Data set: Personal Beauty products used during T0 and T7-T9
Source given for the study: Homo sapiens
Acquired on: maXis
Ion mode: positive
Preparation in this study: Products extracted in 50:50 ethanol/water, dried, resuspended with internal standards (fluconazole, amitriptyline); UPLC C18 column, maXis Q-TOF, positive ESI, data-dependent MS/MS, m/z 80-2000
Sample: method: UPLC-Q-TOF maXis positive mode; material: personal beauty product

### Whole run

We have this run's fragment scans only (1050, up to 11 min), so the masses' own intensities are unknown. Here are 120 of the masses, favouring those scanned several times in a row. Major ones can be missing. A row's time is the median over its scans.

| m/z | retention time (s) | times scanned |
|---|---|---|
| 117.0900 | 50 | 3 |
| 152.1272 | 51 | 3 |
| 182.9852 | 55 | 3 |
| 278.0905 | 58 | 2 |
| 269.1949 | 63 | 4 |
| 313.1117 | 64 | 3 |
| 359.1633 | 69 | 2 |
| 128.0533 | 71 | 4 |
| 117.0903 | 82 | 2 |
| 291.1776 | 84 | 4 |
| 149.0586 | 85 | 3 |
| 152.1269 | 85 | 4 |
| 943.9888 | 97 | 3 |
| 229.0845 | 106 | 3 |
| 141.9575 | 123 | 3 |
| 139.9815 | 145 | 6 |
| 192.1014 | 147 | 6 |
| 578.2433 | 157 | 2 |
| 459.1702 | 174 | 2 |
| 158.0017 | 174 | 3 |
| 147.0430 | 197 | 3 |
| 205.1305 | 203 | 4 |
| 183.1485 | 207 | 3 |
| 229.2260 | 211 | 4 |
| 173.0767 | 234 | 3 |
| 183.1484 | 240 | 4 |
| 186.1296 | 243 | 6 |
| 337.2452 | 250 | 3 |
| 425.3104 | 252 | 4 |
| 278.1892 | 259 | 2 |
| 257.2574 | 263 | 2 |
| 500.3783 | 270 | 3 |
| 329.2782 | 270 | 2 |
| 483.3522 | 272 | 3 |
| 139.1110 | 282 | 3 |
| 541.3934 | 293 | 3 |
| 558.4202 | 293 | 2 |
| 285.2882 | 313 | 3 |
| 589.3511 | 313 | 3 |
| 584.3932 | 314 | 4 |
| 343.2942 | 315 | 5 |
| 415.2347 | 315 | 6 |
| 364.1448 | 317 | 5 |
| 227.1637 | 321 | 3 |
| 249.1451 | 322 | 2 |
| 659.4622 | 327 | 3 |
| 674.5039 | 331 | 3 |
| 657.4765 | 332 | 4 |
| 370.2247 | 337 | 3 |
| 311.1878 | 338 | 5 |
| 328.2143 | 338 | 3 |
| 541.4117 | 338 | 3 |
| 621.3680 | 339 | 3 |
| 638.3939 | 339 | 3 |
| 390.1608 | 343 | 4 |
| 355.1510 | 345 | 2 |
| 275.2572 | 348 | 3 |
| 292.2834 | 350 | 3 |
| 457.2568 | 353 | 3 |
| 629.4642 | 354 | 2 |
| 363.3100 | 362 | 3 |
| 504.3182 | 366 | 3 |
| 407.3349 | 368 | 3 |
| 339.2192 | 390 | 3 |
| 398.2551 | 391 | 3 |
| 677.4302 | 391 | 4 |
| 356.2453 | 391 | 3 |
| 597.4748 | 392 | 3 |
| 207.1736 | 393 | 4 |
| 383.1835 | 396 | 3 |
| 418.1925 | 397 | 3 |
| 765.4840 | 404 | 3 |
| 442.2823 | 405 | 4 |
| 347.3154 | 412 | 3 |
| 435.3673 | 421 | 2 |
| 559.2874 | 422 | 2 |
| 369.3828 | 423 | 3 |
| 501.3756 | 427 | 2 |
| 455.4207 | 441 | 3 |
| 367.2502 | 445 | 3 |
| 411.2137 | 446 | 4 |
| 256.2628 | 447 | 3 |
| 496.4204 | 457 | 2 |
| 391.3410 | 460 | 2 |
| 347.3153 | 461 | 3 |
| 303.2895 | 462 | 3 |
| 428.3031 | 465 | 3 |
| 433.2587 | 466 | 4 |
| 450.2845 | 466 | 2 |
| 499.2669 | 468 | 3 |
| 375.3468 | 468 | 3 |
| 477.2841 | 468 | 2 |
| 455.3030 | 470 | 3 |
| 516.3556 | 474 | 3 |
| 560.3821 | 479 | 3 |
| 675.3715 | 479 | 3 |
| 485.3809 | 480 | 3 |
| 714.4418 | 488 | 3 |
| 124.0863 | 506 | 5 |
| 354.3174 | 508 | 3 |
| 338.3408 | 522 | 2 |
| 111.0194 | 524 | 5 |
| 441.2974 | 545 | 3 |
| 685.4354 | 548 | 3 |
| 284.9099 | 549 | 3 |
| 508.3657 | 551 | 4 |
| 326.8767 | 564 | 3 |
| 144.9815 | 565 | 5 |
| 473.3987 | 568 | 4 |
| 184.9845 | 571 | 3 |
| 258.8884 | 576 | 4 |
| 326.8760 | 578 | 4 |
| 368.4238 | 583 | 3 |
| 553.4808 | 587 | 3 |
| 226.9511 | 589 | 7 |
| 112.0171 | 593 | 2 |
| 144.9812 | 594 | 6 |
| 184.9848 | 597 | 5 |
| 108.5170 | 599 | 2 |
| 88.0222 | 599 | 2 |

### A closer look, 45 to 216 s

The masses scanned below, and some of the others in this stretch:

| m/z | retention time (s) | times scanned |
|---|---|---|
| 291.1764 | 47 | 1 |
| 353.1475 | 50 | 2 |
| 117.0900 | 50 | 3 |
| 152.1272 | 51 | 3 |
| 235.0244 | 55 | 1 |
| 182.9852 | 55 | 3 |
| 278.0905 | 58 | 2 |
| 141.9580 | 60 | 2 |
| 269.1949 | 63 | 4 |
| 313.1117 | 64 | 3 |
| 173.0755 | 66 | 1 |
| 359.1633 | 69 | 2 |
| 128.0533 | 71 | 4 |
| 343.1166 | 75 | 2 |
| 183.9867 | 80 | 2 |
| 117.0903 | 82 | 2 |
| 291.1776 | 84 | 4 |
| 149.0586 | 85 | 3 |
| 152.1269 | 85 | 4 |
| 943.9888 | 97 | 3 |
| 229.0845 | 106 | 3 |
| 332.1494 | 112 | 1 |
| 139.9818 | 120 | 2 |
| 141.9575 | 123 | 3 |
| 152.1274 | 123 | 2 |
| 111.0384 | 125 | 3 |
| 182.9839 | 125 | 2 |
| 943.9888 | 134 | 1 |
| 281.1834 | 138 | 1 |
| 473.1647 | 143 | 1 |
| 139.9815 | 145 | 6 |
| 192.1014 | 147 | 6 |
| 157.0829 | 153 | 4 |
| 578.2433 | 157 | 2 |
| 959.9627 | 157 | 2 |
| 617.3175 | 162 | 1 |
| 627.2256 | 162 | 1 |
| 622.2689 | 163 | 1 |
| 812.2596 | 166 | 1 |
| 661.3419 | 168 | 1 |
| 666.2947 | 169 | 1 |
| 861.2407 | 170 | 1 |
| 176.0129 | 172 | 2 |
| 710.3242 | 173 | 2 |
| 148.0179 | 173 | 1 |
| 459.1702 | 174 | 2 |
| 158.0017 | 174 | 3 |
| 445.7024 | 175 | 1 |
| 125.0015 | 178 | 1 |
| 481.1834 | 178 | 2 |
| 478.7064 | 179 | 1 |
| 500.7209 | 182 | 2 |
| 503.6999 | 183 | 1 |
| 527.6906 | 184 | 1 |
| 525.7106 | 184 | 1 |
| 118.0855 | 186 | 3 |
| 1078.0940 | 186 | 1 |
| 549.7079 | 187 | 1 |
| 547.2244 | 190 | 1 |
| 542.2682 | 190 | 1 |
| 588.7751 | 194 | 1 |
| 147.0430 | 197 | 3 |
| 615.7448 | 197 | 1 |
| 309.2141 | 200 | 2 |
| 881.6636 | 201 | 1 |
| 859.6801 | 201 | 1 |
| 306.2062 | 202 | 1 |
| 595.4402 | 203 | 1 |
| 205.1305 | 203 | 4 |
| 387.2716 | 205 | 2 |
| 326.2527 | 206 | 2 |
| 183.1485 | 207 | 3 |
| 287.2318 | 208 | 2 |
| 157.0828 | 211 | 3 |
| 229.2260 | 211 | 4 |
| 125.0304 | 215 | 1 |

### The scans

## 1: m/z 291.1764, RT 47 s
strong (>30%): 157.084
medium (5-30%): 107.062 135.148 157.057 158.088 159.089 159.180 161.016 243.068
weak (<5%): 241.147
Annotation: Tentative composition C12H28NaO6+. This ion alone may not settle the call. Estimated probability 0.89.
Assigned peaks: 157.084 C6H14NaO3+

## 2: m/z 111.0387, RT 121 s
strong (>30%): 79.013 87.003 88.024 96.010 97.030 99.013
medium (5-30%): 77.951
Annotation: Losses from the precursor: CH4O to 79.013.

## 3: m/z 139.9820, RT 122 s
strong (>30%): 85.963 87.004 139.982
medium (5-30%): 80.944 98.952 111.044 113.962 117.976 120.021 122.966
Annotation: Likely inorganic or metal-containing ion. A better scan would help confirm this. Estimated probability 0.71.

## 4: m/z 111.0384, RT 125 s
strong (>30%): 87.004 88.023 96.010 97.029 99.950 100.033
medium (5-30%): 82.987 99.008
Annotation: No annotation.

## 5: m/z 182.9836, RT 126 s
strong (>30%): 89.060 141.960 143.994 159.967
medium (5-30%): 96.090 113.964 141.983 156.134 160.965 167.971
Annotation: Likely inorganic or metal-containing ion. A better scan would help confirm this. Estimated probability 0.67.

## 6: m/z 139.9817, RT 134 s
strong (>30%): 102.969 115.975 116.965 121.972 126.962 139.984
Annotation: Likely inorganic or metal-containing ion. A better scan would help confirm this. Estimated probability 0.76.

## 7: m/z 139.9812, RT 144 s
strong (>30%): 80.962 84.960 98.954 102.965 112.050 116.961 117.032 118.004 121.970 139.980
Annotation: Likely inorganic or metal-containing ion. A better scan would help confirm this. Estimated probability 0.71.

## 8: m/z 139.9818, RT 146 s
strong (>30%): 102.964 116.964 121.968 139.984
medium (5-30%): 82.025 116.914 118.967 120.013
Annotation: Likely inorganic or metal-containing ion. A better scan would help confirm this. Estimated probability 0.76.

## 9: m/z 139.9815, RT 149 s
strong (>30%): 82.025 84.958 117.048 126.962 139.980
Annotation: Likely inorganic or metal-containing ion. A better scan would help confirm this. Estimated probability 0.77.

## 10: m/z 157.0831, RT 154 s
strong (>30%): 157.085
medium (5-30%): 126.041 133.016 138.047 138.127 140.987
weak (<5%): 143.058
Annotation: Tentative composition C6H14NaO3+. This ion alone may not settle the call.

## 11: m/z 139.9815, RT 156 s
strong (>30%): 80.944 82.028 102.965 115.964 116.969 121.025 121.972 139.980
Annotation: Likely inorganic or metal-containing ion. A better scan would help confirm this. Estimated probability 0.69.

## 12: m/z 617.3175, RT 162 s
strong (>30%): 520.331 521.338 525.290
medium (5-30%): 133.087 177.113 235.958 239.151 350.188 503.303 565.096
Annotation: Tentative formulas, best first: C29H50N2O10P+ 0.08.

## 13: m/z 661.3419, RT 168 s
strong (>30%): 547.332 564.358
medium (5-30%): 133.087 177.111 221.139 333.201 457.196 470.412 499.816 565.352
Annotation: No annotation.

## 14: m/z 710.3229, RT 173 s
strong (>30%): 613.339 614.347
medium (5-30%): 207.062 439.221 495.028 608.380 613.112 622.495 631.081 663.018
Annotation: Unassigned.

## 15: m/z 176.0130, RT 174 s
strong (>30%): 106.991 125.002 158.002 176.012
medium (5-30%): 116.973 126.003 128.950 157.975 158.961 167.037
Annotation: Losses from the precursor: H2O to 158.002. Tentative formulas, best first: C4H6N3O3S+ 0.52. If right, neutral C4H5N3O3S, [M+H]+.

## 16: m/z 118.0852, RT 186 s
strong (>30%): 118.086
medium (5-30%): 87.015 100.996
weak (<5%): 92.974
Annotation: Tentative composition C5H12NO2+. A better scan would help confirm this.

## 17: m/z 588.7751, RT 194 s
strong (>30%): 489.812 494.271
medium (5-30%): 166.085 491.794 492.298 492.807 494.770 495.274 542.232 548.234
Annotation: Not annotated.

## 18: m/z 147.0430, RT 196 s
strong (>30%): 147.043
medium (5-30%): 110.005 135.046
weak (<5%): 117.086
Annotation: Tentative composition C9H7O2+. A better scan would help confirm this.

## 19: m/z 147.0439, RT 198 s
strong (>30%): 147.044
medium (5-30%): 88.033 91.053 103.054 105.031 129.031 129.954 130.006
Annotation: Tentative composition C9H7O2+.

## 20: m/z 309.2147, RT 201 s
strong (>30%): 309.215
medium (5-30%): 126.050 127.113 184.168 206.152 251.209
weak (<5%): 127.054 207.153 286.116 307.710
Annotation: Tentative composition C15H30N2NaO3+. This ion alone may not settle the call.

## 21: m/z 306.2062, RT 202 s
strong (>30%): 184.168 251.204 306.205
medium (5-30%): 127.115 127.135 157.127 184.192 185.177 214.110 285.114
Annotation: Tentative composition C18H28NO3+. Much of the strong signal is not assigned to this ion.

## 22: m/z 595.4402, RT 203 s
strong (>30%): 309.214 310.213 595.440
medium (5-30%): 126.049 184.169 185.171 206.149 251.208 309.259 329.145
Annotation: Tentatively carboxymethyl-dimethyl-[3-(octanoylamino)propyl]azanium, CCCCCCCC(=O)NCCC[N+](C)(C)CC(=O)[O-] (C15H30N2O3, [2M+Na]+). This ion alone may not settle the call. Estimated probability 0.54.
Assigned peaks: 184.169 C11H22NO+; 206.149 C8H20N3O3+; 309.259 C23H33+; 329.145 C11H22N4NaO6+; 595.440 C30H60N4NaO6+ (precursor)

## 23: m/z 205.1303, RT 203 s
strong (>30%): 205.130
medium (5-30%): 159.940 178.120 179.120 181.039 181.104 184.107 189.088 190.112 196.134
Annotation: Tentative composition C10H18N2NaO+. A better scan would help confirm this.

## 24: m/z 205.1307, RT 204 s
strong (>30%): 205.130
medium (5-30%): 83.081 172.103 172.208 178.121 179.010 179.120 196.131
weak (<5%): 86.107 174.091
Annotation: Tentative composition C10H18N2NaO+. A better scan would help confirm this.

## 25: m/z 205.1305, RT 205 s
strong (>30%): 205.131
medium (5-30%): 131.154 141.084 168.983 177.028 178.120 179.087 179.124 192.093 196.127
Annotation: Tentative composition C10H18N2NaO+. A better scan would help confirm this.

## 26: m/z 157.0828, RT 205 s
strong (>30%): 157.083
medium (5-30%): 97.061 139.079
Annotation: Tentative composition C6H14NaO3+. This ion alone may not settle the call. Estimated probability 0.53.
Assigned peaks: 97.061 C4H10NaO+ (loss of C2H4O2); 157.083 C6H14NaO3+ (precursor)

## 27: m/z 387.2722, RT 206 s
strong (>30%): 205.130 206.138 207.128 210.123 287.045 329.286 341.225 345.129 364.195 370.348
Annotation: Composition C20H36N4NaO2+; not identified further. A better scan would help confirm this. Much of the strong signal is not assigned to this ion.

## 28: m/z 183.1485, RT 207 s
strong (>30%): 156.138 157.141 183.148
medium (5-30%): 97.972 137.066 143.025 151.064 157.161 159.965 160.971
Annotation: Composition C10H19N2O+; not identified further. A better scan would help confirm this. Much of the strong signal is not assigned to this ion.

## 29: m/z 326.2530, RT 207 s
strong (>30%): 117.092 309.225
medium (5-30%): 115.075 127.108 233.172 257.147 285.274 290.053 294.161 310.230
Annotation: Losses from the precursor: NH3 to 309.225. By mass alone: 117.092 C6H13O2+.

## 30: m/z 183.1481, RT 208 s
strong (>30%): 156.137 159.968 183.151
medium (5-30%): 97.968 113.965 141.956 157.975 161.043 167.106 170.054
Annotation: Composition C10H19N2O+; not identified further. A better scan would help confirm this. Much of the strong signal is not assigned to this ion.

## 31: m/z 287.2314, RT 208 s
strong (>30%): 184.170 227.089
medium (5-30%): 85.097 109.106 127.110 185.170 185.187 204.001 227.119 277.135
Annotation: Tentative composition C15H31N2O3+. A better scan would help confirm this. Much of the strong signal is not assigned to this ion.

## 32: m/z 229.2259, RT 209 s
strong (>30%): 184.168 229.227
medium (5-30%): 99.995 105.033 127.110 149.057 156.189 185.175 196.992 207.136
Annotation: Likely N-[3-(dimethylamino)propyl]octanamide, CCCCCCCC(=O)NCCCN(C)C (C13H28N2O, [M+H]+). A better scan would help confirm this. Estimated probability 0.71.
Assigned peaks: 184.168 C11H22NO+ (loss of C2H7N); 229.227 C13H29N2O+ (precursor)
Ranked candidates for C13H28N2O [M+H]+: N-[3-(dimethylamino)propyl]octanamide, CCCCCCCC(=O)NCCCN(C)C, p=0.71; not listed, p=0.29

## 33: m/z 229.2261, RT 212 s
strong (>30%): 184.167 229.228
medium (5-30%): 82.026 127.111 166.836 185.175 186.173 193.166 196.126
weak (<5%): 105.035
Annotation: Composition C13H29N2O+; not identified further. A better scan would help confirm this.

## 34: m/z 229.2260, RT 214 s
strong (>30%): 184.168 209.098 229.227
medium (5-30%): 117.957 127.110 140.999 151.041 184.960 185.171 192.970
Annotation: Composition C13H29N2O+; not identified further. A better scan would help confirm this. Much of the strong signal is not assigned to this ion.

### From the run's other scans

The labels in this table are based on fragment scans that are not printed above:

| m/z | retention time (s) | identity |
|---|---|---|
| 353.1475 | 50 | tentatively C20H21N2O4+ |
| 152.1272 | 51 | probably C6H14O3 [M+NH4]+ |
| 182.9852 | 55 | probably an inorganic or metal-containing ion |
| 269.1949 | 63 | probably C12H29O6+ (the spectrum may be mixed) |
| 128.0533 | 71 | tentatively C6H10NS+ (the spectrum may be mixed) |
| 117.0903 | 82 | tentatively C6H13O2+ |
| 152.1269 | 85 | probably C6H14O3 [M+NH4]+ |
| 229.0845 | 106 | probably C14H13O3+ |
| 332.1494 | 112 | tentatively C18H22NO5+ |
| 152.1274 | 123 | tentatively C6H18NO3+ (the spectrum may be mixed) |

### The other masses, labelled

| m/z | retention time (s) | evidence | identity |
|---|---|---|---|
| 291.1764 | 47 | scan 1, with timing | probably [2M+Na]+ of the molecule that gives 152.1272 (C6H14O3) |
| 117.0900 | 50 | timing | probably [M+H-H2O]+ of the molecule that gives 152.1272 (C6H14O3) |
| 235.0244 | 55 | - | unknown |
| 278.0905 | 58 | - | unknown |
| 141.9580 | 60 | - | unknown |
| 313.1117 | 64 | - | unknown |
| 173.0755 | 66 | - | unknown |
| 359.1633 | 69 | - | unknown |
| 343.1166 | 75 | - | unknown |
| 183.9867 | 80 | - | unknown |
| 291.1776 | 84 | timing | probably [2M+Na]+ of the molecule that gives 152.1269 (C6H14O3) |
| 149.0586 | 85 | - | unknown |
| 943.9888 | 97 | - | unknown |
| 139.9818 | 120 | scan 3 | probably an inorganic or metal-containing ion |
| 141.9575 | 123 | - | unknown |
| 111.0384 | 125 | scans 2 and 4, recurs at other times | unknown (perhaps background, or a peak's tail) |
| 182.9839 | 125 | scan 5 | probably an inorganic or metal-containing ion |
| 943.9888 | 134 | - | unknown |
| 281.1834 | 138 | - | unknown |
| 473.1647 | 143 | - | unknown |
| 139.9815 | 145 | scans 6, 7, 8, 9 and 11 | probably an inorganic or metal-containing ion |
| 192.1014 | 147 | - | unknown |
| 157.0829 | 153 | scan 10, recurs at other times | tentatively C6H14NaO3+ (perhaps background, or a peak's tail) |
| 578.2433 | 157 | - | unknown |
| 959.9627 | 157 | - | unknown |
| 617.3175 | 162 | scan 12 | unknown |
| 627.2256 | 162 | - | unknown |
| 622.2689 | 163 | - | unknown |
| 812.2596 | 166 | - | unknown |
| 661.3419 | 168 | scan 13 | unknown |
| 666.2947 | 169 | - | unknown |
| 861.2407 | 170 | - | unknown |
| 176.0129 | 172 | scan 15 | unknown |
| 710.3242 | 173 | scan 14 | unknown |
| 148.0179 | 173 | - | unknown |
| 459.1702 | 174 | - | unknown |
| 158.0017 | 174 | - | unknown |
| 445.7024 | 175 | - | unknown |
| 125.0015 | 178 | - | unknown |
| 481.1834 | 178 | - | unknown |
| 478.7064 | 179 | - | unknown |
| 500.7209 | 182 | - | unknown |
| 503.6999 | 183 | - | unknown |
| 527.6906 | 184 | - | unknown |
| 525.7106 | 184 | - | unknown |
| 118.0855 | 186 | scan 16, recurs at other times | tentatively C5H12NO2+ (perhaps background, or a peak's tail) |
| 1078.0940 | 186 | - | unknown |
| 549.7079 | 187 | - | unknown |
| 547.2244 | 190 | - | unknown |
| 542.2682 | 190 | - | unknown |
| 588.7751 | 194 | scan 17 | unknown |
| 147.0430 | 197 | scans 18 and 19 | tentatively C9H7O2+ |
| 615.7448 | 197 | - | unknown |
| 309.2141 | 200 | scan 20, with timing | probably [M+Na]+ of the molecule that gives 595.4402 (C15H30N2O3), usually a lab contaminant |
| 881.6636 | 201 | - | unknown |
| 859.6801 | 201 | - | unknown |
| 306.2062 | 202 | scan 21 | tentatively C18H28NO3+ (the spectrum may be mixed) |
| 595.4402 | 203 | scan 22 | tentatively carboxymethyl-dimethyl-[3-(octanoylamino)propyl]azanium, C15H30N2O3 [2M+Na]+, usually a lab contaminant |
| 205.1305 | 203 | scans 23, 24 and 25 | tentatively C10H18N2NaO+ |
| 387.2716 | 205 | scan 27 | probably C20H36N4NaO2+ (the spectrum may be mixed) |
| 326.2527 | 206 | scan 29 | unknown |
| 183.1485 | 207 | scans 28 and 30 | probably C10H19N2O+ (the spectrum may be mixed) |
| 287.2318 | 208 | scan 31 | tentatively C15H31N2O3+ (the spectrum may be mixed) |
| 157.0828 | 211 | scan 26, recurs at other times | tentatively C6H14NaO3+ (perhaps background, or a peak's tail) |
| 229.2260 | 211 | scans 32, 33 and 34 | likely N-[3-(dimethylamino)propyl]octanamide, C13H28N2O [M+H]+, usually a lab contaminant |
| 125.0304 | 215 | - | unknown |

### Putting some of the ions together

- At 51 s, 3 masses probably come from one molecule, C6H14O3: 152.1272 [M+NH4]+, 117.0900 [M+H-H2O]+ and 291.1764 [2M+Na]+.
- At 85 s, 2 masses probably come from one molecule, C6H14O3: 152.1269 [M+NH4]+ and 291.1776 [2M+Na]+.
- At 203 s, 2 masses probably come from one molecule, tentatively carboxymethyl-dimethyl-[3-(octanoylamino)propyl]azanium (C15H30N2O3), usually a lab contaminant: 595.4402 [2M+Na]+ and 309.2141 [M+Na]+.